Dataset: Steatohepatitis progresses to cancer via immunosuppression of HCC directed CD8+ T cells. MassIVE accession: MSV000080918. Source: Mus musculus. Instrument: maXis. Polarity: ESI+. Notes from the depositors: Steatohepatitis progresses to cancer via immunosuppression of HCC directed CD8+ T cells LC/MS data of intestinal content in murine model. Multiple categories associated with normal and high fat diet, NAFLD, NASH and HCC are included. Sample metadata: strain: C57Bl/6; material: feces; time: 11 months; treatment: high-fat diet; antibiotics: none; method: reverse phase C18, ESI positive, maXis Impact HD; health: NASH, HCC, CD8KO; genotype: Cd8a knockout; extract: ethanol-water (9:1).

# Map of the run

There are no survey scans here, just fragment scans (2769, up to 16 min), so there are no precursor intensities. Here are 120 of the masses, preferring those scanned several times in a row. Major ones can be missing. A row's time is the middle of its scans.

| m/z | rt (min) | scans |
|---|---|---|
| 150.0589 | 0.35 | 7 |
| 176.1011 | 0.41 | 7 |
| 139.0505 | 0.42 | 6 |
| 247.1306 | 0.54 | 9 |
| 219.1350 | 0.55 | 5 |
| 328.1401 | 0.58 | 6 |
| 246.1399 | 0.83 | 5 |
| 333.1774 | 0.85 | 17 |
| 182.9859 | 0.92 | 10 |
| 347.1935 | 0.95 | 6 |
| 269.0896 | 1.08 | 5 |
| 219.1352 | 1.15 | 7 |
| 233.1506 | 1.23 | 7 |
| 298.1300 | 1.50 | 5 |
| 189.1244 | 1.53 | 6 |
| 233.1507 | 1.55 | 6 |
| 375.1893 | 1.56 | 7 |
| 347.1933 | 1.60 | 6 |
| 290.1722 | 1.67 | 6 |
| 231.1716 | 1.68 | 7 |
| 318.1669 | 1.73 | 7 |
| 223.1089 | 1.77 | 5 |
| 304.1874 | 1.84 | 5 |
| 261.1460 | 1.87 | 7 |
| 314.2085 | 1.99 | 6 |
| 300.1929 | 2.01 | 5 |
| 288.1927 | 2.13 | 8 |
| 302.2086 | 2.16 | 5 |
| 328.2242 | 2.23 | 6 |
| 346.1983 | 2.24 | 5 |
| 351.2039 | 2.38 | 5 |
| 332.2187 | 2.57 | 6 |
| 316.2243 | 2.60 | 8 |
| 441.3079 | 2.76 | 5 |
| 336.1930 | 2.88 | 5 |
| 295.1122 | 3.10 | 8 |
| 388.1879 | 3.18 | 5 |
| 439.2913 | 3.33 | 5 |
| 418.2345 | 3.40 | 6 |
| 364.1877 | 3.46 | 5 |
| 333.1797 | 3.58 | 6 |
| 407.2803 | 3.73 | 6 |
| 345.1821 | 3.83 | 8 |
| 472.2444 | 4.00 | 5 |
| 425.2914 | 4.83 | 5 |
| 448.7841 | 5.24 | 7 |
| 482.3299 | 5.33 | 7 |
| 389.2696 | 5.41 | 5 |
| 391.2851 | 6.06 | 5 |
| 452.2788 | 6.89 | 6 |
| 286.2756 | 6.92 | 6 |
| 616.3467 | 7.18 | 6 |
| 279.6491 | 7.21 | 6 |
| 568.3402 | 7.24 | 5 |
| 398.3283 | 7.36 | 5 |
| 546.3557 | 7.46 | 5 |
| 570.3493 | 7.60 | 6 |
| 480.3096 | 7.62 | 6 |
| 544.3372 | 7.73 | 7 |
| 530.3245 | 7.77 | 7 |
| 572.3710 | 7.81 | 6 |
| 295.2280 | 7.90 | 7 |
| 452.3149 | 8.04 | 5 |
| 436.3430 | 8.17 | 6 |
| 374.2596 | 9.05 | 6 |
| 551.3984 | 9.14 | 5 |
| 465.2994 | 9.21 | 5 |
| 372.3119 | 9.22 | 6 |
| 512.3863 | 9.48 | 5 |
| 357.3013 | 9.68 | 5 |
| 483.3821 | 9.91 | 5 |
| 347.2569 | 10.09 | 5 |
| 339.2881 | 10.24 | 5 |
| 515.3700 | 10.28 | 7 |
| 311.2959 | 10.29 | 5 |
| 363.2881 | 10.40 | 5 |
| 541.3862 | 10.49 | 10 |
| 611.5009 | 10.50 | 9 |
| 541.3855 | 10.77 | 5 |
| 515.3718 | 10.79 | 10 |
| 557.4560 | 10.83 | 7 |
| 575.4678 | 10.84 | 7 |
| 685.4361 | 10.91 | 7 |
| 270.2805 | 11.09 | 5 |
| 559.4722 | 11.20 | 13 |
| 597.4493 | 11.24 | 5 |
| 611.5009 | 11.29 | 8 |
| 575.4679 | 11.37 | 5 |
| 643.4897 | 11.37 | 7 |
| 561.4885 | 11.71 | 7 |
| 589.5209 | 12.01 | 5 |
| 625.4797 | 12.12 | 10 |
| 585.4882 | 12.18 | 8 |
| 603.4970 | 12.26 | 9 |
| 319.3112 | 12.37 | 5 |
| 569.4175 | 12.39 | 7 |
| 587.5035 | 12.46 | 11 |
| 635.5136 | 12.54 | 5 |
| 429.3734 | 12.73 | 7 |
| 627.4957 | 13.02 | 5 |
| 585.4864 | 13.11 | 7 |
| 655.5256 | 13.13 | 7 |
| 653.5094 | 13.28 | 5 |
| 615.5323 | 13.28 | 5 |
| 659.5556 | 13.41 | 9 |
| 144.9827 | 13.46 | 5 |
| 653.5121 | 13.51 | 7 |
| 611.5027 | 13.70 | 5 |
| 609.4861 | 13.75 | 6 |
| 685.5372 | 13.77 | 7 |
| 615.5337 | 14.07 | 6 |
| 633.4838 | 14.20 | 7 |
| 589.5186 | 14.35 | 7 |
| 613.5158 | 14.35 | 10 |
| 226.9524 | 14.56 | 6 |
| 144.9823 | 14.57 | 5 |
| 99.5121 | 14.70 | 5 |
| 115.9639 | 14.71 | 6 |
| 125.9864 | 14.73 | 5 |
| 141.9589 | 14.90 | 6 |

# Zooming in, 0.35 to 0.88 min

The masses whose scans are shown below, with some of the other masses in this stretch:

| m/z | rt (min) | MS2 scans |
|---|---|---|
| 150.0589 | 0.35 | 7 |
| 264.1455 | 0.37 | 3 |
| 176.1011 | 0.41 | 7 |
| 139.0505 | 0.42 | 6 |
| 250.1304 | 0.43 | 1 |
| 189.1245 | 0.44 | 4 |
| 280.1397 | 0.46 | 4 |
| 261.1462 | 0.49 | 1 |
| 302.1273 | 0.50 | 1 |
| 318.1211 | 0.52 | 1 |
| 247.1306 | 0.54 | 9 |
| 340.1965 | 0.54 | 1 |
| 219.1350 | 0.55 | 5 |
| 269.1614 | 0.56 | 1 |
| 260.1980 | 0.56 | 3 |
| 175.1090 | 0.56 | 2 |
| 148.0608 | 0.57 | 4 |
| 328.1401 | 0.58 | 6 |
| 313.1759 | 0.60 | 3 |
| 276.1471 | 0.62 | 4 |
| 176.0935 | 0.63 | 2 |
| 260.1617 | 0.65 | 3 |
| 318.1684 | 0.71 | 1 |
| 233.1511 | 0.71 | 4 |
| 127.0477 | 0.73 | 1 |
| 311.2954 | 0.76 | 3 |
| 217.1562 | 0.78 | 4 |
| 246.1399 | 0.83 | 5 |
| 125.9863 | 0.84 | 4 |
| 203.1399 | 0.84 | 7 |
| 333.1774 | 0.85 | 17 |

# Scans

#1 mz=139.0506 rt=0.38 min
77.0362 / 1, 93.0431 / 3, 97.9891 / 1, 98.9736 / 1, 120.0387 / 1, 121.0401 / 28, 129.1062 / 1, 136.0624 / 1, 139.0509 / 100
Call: Likely formula C6H6N2O2 ([M+H]+, ion C6H7N2O2+). This scan alone may not settle the call.
Fragment ions: 139.0509 C6H7N2O2+ precursor; 121.0401 C6H5N2O+
Candidates for C6H6N2O2 [M+H]+, with the chance of each: 0.32 Urocanic acid, O=C(O)C=Cc1cnc[nH]1; 0.68 not listed

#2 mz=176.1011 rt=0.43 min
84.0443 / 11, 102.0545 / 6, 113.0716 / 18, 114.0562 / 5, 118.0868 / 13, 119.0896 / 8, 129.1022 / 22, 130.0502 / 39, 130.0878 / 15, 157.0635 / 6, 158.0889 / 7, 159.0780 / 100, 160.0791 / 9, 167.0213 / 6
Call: Low-mass fragments fit 102.0545 C4H8NO2+.

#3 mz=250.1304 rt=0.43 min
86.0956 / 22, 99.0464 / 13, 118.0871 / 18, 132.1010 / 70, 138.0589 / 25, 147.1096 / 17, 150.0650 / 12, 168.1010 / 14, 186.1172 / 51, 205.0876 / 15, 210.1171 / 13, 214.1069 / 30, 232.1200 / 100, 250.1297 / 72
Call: Best ion formula, uncertain: C10H20NO6+.
Fragment ions: 250.1297 C10H20NO6+ precursor; 232.1200 C10H18NO5+; 214.1069 C10H16NO4+; 168.1010 C9H14NO2+; 132.1010 C6H14NO2+; 118.0871 C5H12NO2+; 86.0956 C5H12N+

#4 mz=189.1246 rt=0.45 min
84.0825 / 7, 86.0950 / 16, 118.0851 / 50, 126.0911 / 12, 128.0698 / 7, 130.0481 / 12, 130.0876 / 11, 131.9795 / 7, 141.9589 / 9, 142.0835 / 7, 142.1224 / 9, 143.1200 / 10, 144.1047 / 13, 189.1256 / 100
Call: Likely formula C8H16N2O3 ([M+H]+, ion C8H17N2O3+).

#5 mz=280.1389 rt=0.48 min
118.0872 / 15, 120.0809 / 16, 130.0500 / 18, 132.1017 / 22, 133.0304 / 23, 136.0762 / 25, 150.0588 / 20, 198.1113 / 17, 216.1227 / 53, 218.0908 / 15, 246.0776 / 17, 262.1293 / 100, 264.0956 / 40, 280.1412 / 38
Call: Likely formula C11H21NO7 ([M+H]+, ion C11H22NO7+). Likely class: Carboxylic acids and derivatives. This scan alone may not settle the call.
Fragment ions: 280.1412 C11H22NO7+ precursor; 262.1293 C11H20NO6+; 216.1227 C10H18NO4+; 198.1113 C10H16NO3+; 136.0762 C8H10NO+; 132.1017 C6H14NO2+; 130.0500 C5H8NO3+; 120.0809 C8H10N+; 118.0872 C5H12NO2+
Candidates for C11H21NO7 [M+H]+, with the chance of each: 0.21 N-(1-Deoxy-1-fructosyl)valine, CC(C)C(NCC1(O)OC(CO)C(O)C1O)C(=O)O; 0.11 CC(C)C(NCC(=O)C(O)C(O)C(O)CO)C(=O)O; 0.09 N-(1-deoxy-fructopyranos-1-yl)-valine betaine, CC(C)C(NCC1(O)OCC(O)C(O)C1O)C(=O)O; 0.07 CC(C)C(NC(C=O)C(O)C(O)C(O)CO)C(=O)O; 0.52 not listed

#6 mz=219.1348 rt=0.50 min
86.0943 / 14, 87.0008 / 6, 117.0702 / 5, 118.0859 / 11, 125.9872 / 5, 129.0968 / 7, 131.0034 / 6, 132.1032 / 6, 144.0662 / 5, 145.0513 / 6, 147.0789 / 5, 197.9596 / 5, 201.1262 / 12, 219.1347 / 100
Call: Ion formula C9H19N2O4+; adduct and structure open. This scan alone may not settle the call.

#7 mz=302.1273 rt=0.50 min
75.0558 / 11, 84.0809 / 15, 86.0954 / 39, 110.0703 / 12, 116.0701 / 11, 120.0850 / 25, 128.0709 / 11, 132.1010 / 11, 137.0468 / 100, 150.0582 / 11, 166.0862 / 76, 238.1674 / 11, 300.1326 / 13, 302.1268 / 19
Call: Best ion formula, uncertain: C14H16N5O3+. This scan alone may not settle the call.
Fragment ions: 302.1268 C14H16N5O3+ precursor; 166.0862 C9H12NO2+; 137.0468 C5H5N4O+; 128.0709 C6H10NO2+; 116.0701 C5H10NO2+; 110.0703 C5H8N3+; 84.0809 C5H10N+; 75.0558 C2H7N2O+

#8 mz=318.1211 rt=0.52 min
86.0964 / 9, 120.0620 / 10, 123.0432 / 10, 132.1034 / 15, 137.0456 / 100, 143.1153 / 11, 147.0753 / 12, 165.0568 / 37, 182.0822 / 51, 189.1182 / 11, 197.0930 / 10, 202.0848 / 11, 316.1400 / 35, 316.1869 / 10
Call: Low-mass fragments fit 147.0753 C5H11N2O3+, 132.1034 C6H14NO2+, 86.0964 C5H12N+. Candidate ion formulas, none certain: C14H16N5O4+ 0.17.

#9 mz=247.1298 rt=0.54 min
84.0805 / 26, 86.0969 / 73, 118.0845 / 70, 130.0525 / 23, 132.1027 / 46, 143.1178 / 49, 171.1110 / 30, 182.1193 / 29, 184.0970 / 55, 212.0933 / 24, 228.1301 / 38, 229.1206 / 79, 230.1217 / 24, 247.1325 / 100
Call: Losses from the precursor: H2O to 229.1206, H2O + NH3 to 212.0933. Low-mass fragments fit 86.0969 C5H12N+, 84.0805 C5H10N+. Often a marker: 86.0969 (leucine or isoleucine immonium), 84.0805 (lysine or pipecolate immonium); isomers are possible.

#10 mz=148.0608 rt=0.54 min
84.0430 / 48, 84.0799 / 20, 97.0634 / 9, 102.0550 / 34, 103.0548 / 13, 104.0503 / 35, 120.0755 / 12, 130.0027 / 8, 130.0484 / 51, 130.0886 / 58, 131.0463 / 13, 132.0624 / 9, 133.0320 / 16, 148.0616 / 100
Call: Ion formula C5H10NO4+; adduct and structure open.

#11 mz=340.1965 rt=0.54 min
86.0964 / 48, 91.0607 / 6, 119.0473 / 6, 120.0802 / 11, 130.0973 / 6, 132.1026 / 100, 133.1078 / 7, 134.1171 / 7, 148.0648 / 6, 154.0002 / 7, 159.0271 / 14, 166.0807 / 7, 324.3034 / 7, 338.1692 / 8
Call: Low-mass fragments fit 134.1171 C6H16NO2+, 86.0964 C5H12N+. Often a marker: 86.0964 (leucine or isoleucine immonium); isomers are possible.

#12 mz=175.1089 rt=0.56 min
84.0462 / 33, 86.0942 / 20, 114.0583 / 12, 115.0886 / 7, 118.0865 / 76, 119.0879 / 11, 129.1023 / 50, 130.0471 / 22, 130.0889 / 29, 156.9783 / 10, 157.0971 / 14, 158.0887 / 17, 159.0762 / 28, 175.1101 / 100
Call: Losses from the precursor: H2O to 157.0971, CH2O2 to 129.1023, C3H9NO2 to 84.0462. Candidate ion formulas, none certain: C7H15N2O3+ 0.70. If right, neutral C7H14N2O3, [M+H]+. If C7H15N2O3+: assigned product ions: 159.0762 C6H11N2O3+, 157.0971 C7H13N2O2+, 129.1023 C6H13N2O+, 118.0865 C5H12NO2+, 84.0462 C4H6NO+.

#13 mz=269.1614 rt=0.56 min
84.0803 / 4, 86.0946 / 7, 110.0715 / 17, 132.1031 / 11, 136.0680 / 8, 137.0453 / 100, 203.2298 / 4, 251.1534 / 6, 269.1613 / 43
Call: Likely formula C12H20N4O3 ([M+H]+, ion C12H21N4O3+). This scan alone may not settle the call.
Fragment ions: 269.1613 C12H21N4O3+ precursor; 137.0453 C5H5N4O+; 132.1031 C6H14NO2+; 110.0715 C5H8N3+
Candidates for C12H20N4O3 [M+H]+, with the chance of each: 0.16 Histidinyl-Leucine, CC(C)CC(NC(=O)C(N)Cc1c[nH]cn1)C(=O)O; 0.10 Histidinyl-Isoleucine, CCC(C)C(NC(=O)C(N)Cc1c[nH]cn1)C(=O)O; 0.03 CC(C)CC(NC(=O)C(N)Cn1cccn1)C(=O)O (in silico); 0.71 not listed

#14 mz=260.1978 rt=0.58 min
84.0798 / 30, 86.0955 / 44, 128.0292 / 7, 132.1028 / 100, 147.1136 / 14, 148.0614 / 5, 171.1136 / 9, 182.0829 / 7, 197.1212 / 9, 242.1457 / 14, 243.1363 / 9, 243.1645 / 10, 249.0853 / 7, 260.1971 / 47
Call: Likely formula C12H25N3O3 ([M+H]+, ion C12H26N3O3+).
Fragment ions: 260.1971 C12H26N3O3+ precursor; 171.1136 C8H15N2O2+; 147.1136 C6H15N2O2+; 132.1028 C6H14NO2+; 86.0955 C5H12N+; 84.0798 C5H10N+

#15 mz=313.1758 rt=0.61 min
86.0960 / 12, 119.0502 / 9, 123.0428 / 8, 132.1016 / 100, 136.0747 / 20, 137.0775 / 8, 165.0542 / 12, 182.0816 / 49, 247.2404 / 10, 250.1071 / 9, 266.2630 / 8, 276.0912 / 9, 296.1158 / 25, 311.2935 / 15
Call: Low-mass fragments fit 86.0960 C5H12N+. Candidate ion formulas, none certain: C15H25N2O5+ 0.24.

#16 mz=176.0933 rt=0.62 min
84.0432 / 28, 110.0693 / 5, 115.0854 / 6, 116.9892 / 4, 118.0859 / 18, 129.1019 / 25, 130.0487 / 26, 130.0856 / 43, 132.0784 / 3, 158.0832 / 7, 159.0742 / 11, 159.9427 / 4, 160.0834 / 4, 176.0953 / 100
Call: Losses from the precursor: H2O to 158.0832. Low-mass fragments fit 118.0859 C5H12NO2+.

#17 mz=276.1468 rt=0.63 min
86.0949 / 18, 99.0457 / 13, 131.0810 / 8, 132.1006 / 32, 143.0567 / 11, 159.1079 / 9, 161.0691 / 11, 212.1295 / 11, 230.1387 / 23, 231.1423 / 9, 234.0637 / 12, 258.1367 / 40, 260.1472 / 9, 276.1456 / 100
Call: Best ion formula, uncertain: C12H22NO6+. This scan alone may not settle the call.

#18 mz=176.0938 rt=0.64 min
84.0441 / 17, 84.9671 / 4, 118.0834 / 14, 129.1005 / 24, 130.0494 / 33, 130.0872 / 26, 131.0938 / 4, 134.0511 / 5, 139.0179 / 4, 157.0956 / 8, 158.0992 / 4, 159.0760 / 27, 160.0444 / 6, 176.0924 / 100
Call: Ion formula C7H14NO4+; adduct and structure open. This scan alone may not settle the call.

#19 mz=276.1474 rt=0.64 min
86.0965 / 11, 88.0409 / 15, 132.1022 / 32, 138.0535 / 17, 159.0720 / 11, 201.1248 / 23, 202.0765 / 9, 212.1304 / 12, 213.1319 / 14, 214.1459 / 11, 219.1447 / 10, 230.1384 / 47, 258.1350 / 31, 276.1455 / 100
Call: Best ion formula, uncertain: C12H22NO6+. This scan alone may not settle the call.
Fragment ions: 276.1455 C12H22NO6+ precursor; 258.1350 C12H20NO5+; 230.1384 C11H20NO4+; 214.1459 C11H20NO3+; 212.1304 C11H18NO3+; 138.0535 C7H8NO2+; 132.1022 C6H14NO2+; 88.0409 C3H6NO2+; 86.0965 C5H12N+

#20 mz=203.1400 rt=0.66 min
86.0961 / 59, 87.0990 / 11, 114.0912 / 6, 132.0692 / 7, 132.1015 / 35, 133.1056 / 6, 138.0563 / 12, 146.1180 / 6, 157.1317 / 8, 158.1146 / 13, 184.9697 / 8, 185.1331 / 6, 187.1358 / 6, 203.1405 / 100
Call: Likely formula C9H18N2O3 ([M+H]+, ion C9H19N2O3+). Likely class: Carboxylic acids and derivatives.
Fragment ions: 203.1405 C9H19N2O3+ precursor; 146.1180 C7H16NO2+; 132.1015 C6H14NO2+; 114.0912 C6H12NO+; 86.0961 C5H12N+
Candidates for C9H18N2O3 [M+H]+, with the chance of each: 0.14 H-Beta-Ala-Leu-OH, CC(C)CC(NC(=O)CCN)C(=O)O; 0.12 Ala-Ile, CCC(C)C(NC(=O)C(C)N)C(=O)O; 0.06 Ala-Leu, CC(C)CC(NC(=O)C(C)N)C(=O)O; 0.68 not listed

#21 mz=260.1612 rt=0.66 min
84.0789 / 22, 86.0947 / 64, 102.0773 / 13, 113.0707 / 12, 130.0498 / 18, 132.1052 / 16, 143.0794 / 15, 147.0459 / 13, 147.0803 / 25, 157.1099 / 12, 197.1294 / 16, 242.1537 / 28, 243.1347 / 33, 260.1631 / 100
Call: Best ion formula, uncertain: C11H22N3O4+. This scan alone may not settle the call.

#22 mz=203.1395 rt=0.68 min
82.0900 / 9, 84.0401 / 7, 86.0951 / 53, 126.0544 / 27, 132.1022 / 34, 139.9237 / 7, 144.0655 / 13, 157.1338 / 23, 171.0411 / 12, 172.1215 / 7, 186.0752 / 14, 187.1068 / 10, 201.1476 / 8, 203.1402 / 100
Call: Likely formula C9H18N2O3 ([M+H]+, ion C9H19N2O3+). Likely class: Carboxylic acids and derivatives.
Fragment ions: 203.1402 C9H19N2O3+ precursor; 187.1068 C8H15N2O3+; 157.1338 C8H17N2O+; 144.0655 C6H10NO3+; 132.1022 C6H14NO2+; 126.0544 C6H8NO2+; 86.0951 C5H12N+
Candidates for C9H18N2O3 [M+H]+, with the chance of each: 0.15 Ala-Ile, CCC(C)C(NC(=O)C(C)N)C(=O)O; 0.08 2-(3-aminopropanoylamino)-3-methylpentanoic acid, CCC(C)C(NC(=O)CCN)C(=O)O; 0.06 Ala-Leu, CC(C)CC(NC(=O)C(C)N)C(=O)O; 0.71 not listed

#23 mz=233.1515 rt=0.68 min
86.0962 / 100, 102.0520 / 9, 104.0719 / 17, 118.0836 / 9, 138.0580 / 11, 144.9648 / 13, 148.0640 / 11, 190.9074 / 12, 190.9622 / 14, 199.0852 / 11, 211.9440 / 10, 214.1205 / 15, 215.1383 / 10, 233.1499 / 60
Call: Best ion formula, uncertain: C10H21N2O4+. Likely class: Carboxylic acids and derivatives.
Fragment ions: 233.1499 C10H21N2O4+ precursor; 215.1383 C10H19N2O3+; 104.0719 C4H10NO2+; 86.0962 C5H12N+

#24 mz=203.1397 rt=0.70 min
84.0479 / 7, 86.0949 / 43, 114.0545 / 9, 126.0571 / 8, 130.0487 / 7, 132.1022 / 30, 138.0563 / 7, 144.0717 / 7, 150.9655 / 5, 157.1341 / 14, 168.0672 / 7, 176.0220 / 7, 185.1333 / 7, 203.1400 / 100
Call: Likely formula C9H18N2O3 ([M+H]+, ion C9H19N2O3+).
Fragment ions: 203.1400 C9H19N2O3+ precursor; 157.1341 C8H17N2O+; 132.1022 C6H14NO2+; 130.0487 C5H8NO3+; 114.0545 C5H8NO2+; 86.0949 C5H12N+
Candidates for C9H18N2O3 [M+H]+, with the chance of each: 0.15 Ala-Ile, CCC(C)C(NC(=O)C(C)N)C(=O)O; 0.09 Ala-Leu, CC(C)CC(NC(=O)C(C)N)C(=O)O; 0.03 H-Beta-Ala-Leu-OH, CC(C)CC(NC(=O)CCN)C(=O)O; 0.73 not listed

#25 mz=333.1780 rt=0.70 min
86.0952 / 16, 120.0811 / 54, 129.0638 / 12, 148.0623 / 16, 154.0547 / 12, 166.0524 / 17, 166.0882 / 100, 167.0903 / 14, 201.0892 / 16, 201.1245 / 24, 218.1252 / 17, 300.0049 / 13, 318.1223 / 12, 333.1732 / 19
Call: Best ion formula, uncertain: C16H26N2NaO4+. This scan alone may not settle the call.

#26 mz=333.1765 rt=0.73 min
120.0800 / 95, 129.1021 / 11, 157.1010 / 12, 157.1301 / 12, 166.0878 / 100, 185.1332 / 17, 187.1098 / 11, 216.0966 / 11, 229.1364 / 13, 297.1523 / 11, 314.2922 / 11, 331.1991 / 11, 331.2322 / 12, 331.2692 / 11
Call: Likely formula C16H26N2O4 ([M+Na]+, ion C16H26N2NaO4+). This scan alone may not settle the call.
Fragment ions: 185.1332 C14H17+; 166.0878 C9H12NO2+; 157.1010 C12H13+; 129.1021 C6H13N2O+

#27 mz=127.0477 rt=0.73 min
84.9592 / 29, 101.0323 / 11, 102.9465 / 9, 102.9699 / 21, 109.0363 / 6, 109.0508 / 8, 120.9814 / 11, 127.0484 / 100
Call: Reads as inorganic or metal-containing ion. This scan alone may not settle the call.

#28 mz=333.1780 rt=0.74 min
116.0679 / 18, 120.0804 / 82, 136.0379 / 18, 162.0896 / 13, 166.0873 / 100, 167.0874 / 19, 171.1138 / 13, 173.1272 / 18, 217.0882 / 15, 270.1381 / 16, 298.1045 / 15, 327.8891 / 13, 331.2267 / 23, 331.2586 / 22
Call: Likely formula C16H26N2O4 ([M+Na]+, ion C16H26N2NaO4+). This scan alone may not settle the call.
Fragment ions: 217.0882 C13H13O3+; 173.1272 C8H17N2O2+; 167.0874 C13H11+; 166.0873 C9H12NO2+; 162.0896 C8H13NNaO+; 120.0804 C8H10N+

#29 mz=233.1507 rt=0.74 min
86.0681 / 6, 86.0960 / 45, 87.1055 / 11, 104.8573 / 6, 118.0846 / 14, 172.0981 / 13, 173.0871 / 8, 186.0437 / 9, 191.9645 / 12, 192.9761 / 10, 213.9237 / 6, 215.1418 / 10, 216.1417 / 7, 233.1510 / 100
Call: Best ion formula, uncertain: C10H21N2O4+.

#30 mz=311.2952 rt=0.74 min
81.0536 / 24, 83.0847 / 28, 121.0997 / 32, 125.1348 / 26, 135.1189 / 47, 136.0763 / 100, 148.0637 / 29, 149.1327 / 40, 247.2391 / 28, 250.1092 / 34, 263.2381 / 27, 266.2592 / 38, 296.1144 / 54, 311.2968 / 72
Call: Low-mass fragments fit 83.0847 C6H11+.

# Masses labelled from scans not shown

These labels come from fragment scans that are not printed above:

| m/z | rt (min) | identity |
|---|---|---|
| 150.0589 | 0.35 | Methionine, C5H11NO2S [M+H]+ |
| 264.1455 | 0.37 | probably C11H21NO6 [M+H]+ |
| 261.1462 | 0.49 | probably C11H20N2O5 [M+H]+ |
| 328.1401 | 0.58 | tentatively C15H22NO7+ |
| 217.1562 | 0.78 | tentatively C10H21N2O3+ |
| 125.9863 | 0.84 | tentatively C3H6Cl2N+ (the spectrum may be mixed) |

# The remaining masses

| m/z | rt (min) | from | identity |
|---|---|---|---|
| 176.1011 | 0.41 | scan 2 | no label |
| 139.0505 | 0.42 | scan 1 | probably C6H6N2O2 [M+H]+ |
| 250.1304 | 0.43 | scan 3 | tentatively C10H20NO6+ |
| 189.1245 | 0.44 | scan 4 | probably C8H16N2O3 [M+H]+ |
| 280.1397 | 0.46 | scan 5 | probably C11H21NO7 [M+H]+ |
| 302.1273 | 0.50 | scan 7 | tentatively C14H16N5O3+ |
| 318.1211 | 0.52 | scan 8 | no label |
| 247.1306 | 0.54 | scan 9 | no label |
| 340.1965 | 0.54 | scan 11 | no label |
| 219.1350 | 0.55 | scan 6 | probably C9H19N2O4+ |
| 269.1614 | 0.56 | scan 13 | probably C12H20N4O3 [M+H]+ |
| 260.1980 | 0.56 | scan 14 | probably C12H25N3O3 [M+H]+ |
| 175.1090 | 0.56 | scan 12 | no label |
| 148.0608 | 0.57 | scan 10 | probably C5H10NO4+ |
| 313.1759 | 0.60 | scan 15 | no label |
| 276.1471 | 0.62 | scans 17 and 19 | tentatively C12H22NO6+ |
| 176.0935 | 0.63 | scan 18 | probably C7H14NO4+ |
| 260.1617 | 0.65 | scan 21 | tentatively C11H22N3O4+ |
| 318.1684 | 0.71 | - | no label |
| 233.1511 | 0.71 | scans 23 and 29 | tentatively C10H21N2O4+ |
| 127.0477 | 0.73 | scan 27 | probably an inorganic or metal-containing ion |
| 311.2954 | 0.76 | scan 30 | no label |
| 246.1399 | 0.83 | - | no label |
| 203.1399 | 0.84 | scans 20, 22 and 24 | probably C9H18N2O3 [M+H]+ |
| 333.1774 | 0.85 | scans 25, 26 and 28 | probably C16H26N2O4 [M+Na]+ |